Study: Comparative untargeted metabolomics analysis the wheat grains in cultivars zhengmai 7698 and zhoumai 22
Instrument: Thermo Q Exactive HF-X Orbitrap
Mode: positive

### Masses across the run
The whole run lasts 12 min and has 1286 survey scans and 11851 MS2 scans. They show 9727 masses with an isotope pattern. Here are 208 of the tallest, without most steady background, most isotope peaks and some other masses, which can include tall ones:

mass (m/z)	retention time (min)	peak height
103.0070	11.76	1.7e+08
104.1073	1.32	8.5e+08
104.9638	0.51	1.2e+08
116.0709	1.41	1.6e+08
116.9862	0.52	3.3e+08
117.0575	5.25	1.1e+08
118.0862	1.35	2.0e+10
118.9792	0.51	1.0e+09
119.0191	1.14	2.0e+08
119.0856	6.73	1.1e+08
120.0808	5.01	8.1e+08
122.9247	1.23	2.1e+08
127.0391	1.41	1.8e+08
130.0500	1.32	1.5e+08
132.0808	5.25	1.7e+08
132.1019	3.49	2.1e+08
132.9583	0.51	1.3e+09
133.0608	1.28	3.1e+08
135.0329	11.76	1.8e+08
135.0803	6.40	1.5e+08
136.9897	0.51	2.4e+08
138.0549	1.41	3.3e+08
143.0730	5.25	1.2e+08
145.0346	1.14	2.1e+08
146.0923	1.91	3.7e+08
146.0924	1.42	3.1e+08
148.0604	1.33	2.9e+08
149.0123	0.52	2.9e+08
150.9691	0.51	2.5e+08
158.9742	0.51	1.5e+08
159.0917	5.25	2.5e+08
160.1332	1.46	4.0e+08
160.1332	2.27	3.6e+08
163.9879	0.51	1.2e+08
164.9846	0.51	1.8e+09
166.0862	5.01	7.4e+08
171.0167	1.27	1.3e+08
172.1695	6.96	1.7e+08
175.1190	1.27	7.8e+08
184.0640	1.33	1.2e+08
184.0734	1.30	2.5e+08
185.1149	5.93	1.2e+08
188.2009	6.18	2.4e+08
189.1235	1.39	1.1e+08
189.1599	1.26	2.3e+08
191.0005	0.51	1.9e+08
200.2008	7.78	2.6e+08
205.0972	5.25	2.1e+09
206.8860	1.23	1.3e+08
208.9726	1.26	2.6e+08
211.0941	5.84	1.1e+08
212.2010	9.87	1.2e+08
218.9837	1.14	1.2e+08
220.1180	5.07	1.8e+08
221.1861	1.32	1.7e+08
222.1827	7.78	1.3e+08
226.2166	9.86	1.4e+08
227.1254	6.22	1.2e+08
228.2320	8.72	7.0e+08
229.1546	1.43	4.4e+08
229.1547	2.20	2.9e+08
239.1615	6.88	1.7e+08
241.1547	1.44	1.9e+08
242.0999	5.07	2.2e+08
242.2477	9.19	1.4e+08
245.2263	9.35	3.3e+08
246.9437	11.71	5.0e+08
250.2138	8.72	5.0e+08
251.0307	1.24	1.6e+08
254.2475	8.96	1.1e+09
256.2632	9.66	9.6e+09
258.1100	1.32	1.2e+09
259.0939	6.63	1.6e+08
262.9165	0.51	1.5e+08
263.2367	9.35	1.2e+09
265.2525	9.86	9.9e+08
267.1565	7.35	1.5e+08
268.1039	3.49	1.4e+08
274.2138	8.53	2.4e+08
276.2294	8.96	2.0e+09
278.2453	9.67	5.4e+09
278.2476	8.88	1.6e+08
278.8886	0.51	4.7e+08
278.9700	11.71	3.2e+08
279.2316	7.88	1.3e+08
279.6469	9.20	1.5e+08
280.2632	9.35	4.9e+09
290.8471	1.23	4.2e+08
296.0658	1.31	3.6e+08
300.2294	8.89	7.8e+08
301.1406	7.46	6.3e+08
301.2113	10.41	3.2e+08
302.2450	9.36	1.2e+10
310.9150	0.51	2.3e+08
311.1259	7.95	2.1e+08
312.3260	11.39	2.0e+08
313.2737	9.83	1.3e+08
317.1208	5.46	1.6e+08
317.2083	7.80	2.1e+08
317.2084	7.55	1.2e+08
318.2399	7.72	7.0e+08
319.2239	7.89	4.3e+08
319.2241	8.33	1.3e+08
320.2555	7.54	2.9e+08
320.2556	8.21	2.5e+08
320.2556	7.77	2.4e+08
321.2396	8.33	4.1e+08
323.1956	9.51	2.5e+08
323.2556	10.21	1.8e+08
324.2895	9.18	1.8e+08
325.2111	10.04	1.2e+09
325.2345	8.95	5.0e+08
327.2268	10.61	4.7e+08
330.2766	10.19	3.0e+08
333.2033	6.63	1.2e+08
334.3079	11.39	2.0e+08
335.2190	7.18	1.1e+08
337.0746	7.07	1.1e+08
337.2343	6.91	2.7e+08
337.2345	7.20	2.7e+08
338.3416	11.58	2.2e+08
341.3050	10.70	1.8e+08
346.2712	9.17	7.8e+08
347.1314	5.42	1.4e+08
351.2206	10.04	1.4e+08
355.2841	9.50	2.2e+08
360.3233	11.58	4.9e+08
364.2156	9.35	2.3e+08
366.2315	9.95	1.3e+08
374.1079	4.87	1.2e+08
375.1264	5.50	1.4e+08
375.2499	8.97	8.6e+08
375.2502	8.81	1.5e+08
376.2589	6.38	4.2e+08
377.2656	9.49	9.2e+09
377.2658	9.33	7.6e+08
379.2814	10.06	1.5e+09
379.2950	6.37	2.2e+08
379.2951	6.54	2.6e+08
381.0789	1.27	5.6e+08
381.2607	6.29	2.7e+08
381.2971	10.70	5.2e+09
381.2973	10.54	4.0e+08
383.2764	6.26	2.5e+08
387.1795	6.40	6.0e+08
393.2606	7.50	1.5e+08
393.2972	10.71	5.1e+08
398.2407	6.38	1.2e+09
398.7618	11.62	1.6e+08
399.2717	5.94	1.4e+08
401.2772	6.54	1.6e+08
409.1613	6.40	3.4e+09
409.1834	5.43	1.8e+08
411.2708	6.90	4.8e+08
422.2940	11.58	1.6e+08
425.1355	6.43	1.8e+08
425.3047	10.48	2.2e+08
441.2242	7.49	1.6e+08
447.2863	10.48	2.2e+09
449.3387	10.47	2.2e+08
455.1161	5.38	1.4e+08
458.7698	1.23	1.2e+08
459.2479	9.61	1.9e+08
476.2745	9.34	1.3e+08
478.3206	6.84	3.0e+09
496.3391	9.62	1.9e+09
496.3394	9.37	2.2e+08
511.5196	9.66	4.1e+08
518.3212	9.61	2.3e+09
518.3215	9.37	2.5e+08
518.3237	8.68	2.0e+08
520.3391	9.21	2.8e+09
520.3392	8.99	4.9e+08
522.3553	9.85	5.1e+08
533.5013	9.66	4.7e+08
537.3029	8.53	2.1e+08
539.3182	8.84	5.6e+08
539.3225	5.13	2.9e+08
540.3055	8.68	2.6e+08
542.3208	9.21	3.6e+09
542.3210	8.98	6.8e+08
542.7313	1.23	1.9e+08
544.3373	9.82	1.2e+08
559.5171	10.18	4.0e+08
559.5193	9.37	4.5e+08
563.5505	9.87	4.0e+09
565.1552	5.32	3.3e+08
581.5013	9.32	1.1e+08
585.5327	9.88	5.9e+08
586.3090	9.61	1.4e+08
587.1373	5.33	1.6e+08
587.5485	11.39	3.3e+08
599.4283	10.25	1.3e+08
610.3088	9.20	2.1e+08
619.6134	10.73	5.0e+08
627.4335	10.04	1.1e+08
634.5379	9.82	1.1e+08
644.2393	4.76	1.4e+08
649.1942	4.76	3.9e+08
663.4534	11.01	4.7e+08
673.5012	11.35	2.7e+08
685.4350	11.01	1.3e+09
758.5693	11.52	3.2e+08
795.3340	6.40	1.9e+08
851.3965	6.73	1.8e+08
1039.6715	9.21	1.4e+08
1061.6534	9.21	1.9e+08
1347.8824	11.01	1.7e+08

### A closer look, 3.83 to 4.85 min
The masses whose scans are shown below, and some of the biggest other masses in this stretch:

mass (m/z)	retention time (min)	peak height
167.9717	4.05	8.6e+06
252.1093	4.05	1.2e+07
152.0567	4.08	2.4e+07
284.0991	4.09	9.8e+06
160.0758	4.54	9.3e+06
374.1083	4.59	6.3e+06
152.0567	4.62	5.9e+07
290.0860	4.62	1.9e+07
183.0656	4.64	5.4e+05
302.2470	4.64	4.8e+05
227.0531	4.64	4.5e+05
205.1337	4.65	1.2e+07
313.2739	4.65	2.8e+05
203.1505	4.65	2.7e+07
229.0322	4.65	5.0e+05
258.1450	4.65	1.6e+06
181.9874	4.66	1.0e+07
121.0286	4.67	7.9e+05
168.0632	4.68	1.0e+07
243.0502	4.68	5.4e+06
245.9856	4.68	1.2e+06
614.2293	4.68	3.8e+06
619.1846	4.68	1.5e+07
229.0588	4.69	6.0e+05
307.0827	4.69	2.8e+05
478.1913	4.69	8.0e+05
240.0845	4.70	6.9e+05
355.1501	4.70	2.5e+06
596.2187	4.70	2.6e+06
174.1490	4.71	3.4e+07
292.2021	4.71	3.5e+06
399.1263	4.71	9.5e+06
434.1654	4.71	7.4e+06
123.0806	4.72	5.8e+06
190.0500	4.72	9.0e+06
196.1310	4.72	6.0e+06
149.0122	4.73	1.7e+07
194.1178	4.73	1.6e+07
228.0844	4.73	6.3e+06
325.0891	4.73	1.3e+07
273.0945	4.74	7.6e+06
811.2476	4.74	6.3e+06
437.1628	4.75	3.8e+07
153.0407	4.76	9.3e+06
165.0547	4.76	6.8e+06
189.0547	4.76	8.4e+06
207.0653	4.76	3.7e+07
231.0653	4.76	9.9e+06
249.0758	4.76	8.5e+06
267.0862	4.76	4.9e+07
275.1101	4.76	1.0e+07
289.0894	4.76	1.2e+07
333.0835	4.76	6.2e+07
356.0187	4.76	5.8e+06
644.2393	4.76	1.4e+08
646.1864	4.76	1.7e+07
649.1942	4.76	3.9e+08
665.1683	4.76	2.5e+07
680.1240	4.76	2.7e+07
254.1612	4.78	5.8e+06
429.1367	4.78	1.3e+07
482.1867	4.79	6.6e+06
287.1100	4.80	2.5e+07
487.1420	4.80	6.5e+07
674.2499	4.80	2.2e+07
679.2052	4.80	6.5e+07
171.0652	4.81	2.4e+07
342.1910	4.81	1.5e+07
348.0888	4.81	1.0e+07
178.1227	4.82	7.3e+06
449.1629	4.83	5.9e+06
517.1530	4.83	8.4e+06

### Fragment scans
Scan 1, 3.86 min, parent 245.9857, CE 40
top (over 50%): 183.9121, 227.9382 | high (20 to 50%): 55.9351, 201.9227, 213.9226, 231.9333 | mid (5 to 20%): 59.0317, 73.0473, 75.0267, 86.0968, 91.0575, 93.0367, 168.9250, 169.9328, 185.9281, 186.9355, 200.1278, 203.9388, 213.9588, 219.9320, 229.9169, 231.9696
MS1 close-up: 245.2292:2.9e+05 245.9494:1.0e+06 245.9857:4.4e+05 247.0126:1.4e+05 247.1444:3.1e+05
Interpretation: Likely inorganic or metal-containing ion. (p = 0.80) The spectrum may be mixed.

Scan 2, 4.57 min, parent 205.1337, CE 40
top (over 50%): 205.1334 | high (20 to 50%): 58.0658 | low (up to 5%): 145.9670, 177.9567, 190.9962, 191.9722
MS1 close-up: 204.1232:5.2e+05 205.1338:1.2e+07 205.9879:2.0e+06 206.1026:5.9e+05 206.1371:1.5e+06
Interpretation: Likely formula C12H16N2O ([M+H]+, ion C12H17N2O+). (p = 0.93).
Possible structures for C12H16N2O [M+H]+ (probability): 0.49 N-Methylcytisine, CN1CC2CC(C1)c1cccc(=O)n1C2; 0.51 none of these

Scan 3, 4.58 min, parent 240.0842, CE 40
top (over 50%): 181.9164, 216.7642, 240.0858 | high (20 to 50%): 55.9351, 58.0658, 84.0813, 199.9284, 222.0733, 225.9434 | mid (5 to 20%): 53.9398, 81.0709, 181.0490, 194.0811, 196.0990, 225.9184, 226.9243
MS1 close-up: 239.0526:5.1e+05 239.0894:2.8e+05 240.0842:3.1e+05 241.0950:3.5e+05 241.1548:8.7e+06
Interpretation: Neutral losses: H2O to 222.0733. By mass alone: 84.0813 C5H10N+, 58.0658 C3H8N+. Possible markers: 84.0813 (lysine or pipecolate immonium). No confident formula. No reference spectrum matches.

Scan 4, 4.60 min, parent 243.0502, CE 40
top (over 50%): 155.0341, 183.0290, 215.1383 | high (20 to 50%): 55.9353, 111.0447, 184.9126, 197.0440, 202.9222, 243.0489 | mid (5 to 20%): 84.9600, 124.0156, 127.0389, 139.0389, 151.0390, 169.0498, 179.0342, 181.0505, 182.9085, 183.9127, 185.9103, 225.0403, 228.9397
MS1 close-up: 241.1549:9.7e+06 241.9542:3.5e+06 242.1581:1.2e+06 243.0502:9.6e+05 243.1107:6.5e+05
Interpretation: Peaks explained: 197.0440 C9H9O5+, 183.0290 C8H7O5+, 155.0341 C7H7O4+, 111.0447 C6H7O2+. Ion formula C10H11O7+; adduct and structure open. (p = 0.95)

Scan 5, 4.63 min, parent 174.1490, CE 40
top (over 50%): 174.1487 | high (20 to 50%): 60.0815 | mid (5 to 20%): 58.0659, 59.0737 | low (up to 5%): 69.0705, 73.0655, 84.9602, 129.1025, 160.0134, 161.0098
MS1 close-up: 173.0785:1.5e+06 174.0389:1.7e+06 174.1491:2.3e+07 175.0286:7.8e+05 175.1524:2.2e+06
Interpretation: Assigned ions: 73.0655 C4H9O+, 69.0705 C5H9+, 60.0815 C3H10N+, 58.0659 C3H8N+. Ion formula C9H20NO2+; adduct and structure open. (p = 1.00) Class: Carboxylic acids and derivatives.

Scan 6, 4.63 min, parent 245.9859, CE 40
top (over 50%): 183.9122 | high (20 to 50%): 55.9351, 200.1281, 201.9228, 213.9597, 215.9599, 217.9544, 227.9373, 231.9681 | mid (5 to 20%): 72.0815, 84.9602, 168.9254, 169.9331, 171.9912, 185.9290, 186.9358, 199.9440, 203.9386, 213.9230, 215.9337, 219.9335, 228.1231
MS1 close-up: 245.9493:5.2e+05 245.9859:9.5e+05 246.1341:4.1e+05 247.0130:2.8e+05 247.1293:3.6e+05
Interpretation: Likely inorganic or metal-containing ion. (p = 0.80) The spectrum may be mixed.

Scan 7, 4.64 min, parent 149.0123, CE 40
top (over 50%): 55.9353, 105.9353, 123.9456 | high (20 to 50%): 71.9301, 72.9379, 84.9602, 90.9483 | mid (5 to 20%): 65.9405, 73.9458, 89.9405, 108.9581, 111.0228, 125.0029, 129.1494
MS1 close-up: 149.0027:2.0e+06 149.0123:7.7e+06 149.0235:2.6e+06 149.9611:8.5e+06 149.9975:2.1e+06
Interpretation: Likely inorganic or metal-containing ion. (p = 0.80) The spectrum may be mixed.

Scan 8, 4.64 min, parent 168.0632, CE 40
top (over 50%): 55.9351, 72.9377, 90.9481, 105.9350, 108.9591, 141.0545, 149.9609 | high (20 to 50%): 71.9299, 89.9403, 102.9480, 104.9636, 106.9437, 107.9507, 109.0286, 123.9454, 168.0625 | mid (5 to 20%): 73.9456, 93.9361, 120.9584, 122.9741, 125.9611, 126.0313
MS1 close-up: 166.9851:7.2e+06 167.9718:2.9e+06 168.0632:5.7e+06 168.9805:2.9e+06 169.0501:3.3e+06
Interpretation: Likely inorganic or metal-containing ion. (p = 0.80) The spectrum may be mixed.

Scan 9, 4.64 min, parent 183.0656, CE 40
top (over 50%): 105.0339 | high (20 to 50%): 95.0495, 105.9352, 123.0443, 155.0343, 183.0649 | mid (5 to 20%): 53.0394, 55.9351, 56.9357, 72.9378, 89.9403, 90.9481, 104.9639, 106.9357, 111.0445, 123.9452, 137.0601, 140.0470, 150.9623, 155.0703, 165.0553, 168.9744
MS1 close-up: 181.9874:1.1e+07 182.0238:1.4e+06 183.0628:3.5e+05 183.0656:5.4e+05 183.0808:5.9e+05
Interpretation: Fragment formulas: 123.0443 C7H7O2+, 105.0339 C7H5O+, 95.0495 C6H7O+. Ion formula C9H11O4+; adduct and structure open. (p = 0.92)

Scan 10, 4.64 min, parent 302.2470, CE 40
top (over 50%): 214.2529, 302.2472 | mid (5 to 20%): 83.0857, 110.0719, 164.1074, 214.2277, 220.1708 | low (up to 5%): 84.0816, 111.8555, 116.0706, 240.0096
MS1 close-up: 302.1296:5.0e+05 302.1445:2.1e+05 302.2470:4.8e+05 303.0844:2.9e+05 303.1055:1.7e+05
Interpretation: Ion formula C20H32NO+; adduct and structure open. A better scan would help confirm this. The spectrum may be mixed.

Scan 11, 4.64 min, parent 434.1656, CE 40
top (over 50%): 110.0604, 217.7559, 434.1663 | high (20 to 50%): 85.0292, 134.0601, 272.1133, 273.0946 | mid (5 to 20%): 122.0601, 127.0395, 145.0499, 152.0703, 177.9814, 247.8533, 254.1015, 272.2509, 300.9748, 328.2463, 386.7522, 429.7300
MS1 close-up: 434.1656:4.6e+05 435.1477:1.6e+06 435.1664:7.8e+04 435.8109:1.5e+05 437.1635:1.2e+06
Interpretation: Fragments: 272.1133 C12H18NO6+, 152.0703 C8H10NO2+, 134.0601 C8H8NO+, 127.0395 C6H7O3+, 110.0604 C6H8NO+, 85.0292 C4H5O2+. Likely formula C18H27NO11 ([M+H]+, ion C18H28NO11+). (p = 0.92)

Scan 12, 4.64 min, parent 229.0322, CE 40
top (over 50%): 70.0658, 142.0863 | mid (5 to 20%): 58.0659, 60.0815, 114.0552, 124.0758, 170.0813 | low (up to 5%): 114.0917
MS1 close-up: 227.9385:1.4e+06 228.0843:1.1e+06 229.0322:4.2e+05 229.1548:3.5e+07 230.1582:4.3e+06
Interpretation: No confident formula. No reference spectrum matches. The spectrum may be mixed.

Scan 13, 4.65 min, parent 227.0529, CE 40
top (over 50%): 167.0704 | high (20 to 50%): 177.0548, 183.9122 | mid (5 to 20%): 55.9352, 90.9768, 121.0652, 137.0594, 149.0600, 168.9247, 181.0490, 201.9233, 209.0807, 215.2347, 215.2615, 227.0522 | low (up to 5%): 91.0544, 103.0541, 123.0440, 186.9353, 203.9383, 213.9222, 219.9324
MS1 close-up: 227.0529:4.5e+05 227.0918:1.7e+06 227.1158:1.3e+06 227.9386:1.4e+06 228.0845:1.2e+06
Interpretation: No confident formula. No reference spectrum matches. The spectrum may be mixed.

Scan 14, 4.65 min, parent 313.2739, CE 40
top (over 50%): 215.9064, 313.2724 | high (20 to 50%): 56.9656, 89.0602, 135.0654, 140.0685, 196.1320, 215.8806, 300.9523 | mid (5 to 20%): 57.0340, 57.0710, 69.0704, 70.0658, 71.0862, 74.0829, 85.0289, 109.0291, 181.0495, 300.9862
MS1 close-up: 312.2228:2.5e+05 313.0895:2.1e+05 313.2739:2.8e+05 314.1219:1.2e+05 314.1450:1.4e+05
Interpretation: By mass alone: 109.0291 C6H5O2+, 89.0602 C4H9O2+, 85.0289 C4H5O2+, 71.0862 C5H11+, 57.0340 C3H5O+. Possible markers: 89.0602 (polyethylene glycol unit). No confident formula. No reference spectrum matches. The spectrum may be mixed.

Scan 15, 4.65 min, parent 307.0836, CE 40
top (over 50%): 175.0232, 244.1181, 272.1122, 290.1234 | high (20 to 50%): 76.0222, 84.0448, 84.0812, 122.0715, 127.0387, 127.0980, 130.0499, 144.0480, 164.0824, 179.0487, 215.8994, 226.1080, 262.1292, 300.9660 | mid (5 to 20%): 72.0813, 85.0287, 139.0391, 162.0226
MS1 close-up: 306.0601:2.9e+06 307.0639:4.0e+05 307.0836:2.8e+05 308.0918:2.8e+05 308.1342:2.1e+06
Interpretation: By mass alone: 127.0980 C5H11N4+, 122.0715 C6H8N3+, 84.0812 C5H10N+, 84.0448 C4H6NO+, 72.0813 C4H10N+. Possible markers: 84.0812 (lysine or pipecolate immonium), 84.0448 (glutamate or glutamine fragment). No confident formula. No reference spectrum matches. The spectrum may be mixed.

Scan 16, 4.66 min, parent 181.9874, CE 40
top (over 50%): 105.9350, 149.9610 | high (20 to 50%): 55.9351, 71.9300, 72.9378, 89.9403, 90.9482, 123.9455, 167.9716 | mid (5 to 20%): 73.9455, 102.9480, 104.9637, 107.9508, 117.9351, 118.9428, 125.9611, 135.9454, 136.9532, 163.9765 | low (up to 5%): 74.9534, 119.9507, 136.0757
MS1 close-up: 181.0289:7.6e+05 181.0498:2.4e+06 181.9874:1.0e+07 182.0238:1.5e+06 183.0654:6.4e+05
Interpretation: Likely inorganic or metal-containing ion. (p = 0.80)

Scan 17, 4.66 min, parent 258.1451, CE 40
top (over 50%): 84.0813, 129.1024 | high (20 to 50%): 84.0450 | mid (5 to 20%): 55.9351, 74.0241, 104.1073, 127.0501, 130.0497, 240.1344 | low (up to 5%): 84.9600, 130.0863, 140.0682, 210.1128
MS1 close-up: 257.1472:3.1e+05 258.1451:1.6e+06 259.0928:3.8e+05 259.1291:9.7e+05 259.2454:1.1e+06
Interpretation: Peaks explained: 130.0497 C5H8NO3+, 129.1024 C6H13N2O+, 127.0501 C5H7N2O2+, 104.1073 C5H14NO+, 84.0813 C5H10N+, 84.0450 C4H6NO+. Tentative composition C11H20N3O4+. (p = 0.66) Class: Carboxylic acids and derivatives.

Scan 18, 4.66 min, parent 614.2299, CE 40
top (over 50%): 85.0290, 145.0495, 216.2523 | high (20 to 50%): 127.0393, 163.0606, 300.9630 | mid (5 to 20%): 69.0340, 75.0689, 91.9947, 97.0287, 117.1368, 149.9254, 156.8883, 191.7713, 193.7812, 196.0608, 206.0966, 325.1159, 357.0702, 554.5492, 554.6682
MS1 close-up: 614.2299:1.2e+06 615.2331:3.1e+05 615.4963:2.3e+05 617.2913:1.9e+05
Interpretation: Peaks explained: 163.0606 C6H11O5+, 145.0495 C6H9O4+, 127.0393 C6H7O3+, 85.0290 C4H5O2+. Likely formula C24H36O17 ([M+NH4]+, ion C24H40NO17+). (p = 0.76).
Possible structures for C24H36O17 [M+NH4]+ (probability): 0.16 OCC1OC(OC2C(CO)OC(OC3C(CO)OC(Oc4ccc(O)cc4)C(O)C3O)C(O)C2O)C(O)C(O)C1O; 0.07 OCC1OC(OCC2OC(OCC3OC(Oc4ccc(O)cc4)C(O)C(O)C3O)C(O)C(O)C2O)C(O)C(O)C1O; 0.77 none of these

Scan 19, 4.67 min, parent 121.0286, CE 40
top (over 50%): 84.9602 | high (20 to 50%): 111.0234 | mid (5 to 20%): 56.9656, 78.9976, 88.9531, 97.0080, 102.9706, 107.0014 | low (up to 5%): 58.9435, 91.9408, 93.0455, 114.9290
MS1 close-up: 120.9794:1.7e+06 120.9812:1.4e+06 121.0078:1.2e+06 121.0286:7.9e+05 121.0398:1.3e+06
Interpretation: Tentative composition C7H5O2+. Possibly formed in the source. Some main peaks are unassigned, so the spectrum may be mixed. The spectrum may be mixed.

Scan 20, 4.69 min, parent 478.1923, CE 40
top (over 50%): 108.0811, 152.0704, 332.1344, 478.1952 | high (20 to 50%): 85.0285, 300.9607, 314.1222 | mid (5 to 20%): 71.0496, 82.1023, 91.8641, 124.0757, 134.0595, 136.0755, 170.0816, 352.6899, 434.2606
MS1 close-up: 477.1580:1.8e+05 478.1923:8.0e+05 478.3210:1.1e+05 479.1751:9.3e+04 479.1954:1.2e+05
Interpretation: Assigned product ions: 332.1344 C14H22NO8+, 152.0704 C8H10NO2+, 108.0811 C7H10N+, 85.0285 C4H5O2+. Ion formula C20H32NO12+; adduct and structure open. (p = 0.94)

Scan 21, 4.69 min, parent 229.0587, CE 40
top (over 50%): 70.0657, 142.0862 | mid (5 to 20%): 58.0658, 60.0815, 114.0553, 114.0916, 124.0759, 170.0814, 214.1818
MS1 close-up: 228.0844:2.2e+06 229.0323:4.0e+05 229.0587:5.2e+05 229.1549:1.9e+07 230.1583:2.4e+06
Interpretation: By mass alone: 114.0553 C5H8NO2+, 70.0657 C4H8N+, 60.0815 C3H10N+, 58.0658 C3H8N+. Possible markers: 70.0657 (proline immonium). Ranked ion formulas (unconfirmed): C7H14KN2O4+ 0.27. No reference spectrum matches. The spectrum may be mixed.

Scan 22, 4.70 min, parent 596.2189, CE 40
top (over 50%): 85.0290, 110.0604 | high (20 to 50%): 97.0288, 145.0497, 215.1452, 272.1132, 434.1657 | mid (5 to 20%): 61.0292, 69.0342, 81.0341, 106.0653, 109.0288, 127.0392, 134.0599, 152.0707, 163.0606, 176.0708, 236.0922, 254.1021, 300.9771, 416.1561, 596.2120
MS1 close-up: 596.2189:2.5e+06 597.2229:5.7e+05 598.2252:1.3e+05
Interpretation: Fragment formulas: 434.1657 C18H28NO11+, 272.1132 C12H18NO6+, 145.0497 C6H9O4+, 110.0604 C6H8NO+, 97.0288 C5H5O2+, 85.0290 C4H5O2+. Ion formula C24H38NO16+; adduct and structure open. (p = 1.00)

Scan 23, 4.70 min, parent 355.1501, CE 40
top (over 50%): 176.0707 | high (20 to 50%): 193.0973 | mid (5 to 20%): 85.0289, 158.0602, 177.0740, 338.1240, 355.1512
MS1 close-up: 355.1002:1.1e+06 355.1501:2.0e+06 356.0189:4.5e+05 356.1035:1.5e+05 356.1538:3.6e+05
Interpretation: Fragments: 193.0973 C10H13N2O2+, 176.0707 C10H10NO2+, 158.0602 C10H8NO+, 85.0289 C4H5O2+. Likely formula C16H22N2O7 ([M+H]+, ion C16H23N2O7+). (p = 0.92)

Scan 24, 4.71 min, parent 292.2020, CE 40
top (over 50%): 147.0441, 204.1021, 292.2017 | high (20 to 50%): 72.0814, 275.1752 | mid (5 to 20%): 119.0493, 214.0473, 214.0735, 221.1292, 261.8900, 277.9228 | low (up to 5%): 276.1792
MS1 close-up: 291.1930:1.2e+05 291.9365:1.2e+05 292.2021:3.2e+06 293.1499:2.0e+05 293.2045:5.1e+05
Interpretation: Assigned ions: 204.1021 C12H14NO2+, 147.0441 C9H7O2+. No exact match. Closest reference: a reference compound, NCCCCNCCCNC(=O)C=Cc1ccccc1 ([M+H]+ 276.2070), shifted by +15.9949 (+O). Ion C16H26N3O2+, neutral C16H25N3O2. Most simply an extra oxygen (hydroxylated or oxidized form), position undetermined. The formula is firmer than the structure.

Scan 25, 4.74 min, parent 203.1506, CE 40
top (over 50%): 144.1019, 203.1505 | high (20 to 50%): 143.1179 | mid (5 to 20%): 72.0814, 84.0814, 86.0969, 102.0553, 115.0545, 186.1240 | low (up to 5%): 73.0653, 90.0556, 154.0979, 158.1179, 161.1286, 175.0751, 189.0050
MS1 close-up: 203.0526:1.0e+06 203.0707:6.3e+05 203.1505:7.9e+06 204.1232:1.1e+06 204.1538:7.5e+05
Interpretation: Peaks explained: 144.1019 C7H14NO2+, 143.1179 C7H15N2O+, 102.0553 C4H8NO2+. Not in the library, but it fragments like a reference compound (C=CC(=O)NCCCCN=C(N)N) offset by +18.0106 = +H2O. That gives C8H19N4O2+. The scaffold is a hypothesis.

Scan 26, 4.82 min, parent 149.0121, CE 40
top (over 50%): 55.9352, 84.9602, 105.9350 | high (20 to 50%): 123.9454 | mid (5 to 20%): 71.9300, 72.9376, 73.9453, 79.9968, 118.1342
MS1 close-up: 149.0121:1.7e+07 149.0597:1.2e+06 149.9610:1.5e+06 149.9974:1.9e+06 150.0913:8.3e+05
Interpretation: Likely inorganic or metal-containing ion. (p = 0.80)

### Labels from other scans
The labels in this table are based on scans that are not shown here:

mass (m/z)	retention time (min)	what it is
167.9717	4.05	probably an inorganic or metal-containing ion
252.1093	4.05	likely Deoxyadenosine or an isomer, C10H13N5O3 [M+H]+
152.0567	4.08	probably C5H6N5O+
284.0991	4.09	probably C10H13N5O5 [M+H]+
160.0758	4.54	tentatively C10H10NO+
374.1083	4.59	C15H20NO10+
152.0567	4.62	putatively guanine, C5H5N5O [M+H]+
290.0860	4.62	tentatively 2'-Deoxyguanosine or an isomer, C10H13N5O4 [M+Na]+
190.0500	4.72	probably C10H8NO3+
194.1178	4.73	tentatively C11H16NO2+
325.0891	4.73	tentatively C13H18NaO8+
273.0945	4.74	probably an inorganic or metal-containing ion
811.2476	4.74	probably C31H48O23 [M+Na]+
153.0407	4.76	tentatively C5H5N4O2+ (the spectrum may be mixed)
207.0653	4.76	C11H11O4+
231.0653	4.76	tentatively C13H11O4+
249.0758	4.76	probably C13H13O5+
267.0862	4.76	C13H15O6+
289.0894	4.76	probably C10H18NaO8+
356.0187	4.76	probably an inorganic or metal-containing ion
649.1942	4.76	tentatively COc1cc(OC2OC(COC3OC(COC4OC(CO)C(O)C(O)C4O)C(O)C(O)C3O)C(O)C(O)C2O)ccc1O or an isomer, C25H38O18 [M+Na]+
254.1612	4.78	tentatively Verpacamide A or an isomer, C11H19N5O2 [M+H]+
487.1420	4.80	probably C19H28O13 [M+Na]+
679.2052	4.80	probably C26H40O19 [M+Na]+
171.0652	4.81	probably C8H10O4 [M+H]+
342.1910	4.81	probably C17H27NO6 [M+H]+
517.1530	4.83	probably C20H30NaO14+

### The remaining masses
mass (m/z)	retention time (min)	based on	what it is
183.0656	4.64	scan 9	C9H11O4+
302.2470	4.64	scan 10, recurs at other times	probably C20H32NO+ (the spectrum may be mixed) (perhaps background, or a peak's tail)
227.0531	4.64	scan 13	no label
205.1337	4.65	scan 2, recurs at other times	probably C12H16N2O [M+H]+ (perhaps background, or a peak's tail)
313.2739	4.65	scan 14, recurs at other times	no label (perhaps background, or a peak's tail)
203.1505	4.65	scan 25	C8H19N4O2+
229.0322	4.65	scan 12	no label
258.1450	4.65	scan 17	tentatively C11H20N3O4+
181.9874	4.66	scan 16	probably an inorganic or metal-containing ion
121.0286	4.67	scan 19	tentatively C7H5O2+ (the spectrum may be mixed)
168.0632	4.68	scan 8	probably an inorganic or metal-containing ion
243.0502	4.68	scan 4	C10H11O7+
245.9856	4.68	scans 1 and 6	probably an inorganic or metal-containing ion
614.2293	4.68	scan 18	probably C24H36O17 [M+NH4]+
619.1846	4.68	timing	probably [M+Na]+ of the molecule that gives 614.2293 (C24H36O17)
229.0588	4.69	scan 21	no label
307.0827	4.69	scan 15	no label
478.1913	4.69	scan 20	C20H32NO12+
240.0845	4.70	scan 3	no label
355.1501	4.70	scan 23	probably C16H22N2O7 [M+H]+
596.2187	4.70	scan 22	C24H38NO16+
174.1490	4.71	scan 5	C9H20NO2+
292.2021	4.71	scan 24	probably C16H25N3O2 [M+H]+
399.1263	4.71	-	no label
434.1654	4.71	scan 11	probably C18H27NO11 [M+H]+
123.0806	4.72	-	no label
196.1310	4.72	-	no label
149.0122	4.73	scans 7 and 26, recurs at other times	probably an inorganic or metal-containing ion (perhaps background, or a peak's tail)
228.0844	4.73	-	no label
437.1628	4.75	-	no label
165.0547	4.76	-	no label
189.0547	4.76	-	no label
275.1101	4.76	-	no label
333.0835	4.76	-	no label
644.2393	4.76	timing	probably [M+NH4]+ of the molecule that gives 649.1942 (C25H38O18)
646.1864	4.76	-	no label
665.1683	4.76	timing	probably [M+K]+ of the molecule that gives 649.1942 (C25H38O18)
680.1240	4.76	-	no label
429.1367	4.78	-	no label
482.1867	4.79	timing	probably [M+NH4]+ of the molecule that gives 487.1420 (C19H28O13)
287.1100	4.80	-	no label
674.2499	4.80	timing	probably [M+NH4]+ of the molecule that gives 679.2052 (C26H40O19)
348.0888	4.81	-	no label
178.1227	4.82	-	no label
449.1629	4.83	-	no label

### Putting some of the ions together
- At 4.68 min, 2 masses probably come from one molecule, C24H36O17: 614.2293 [M+NH4]+ and 619.1846 [M+Na]+.
- At 4.76 min, 3 masses probably come from one molecule, tentatively COc1cc(OC2OC(COC3OC(COC4OC(CO)C(O)C(O)C4O)C(O)C(O)C3O)C(O)C(O)C2O)ccc1O or an isomer (C25H38O18): 649.1942 [M+Na]+, 644.2393 [M+NH4]+ and 665.1683 [M+K]+.
- At 4.80 min, 2 masses probably come from one molecule, C26H40O19: 679.2052 [M+Na]+ and 674.2499 [M+NH4]+.
- At 4.80 min, 2 masses probably come from one molecule, C19H28O13: 487.1420 [M+Na]+ and 482.1867 [M+NH4]+.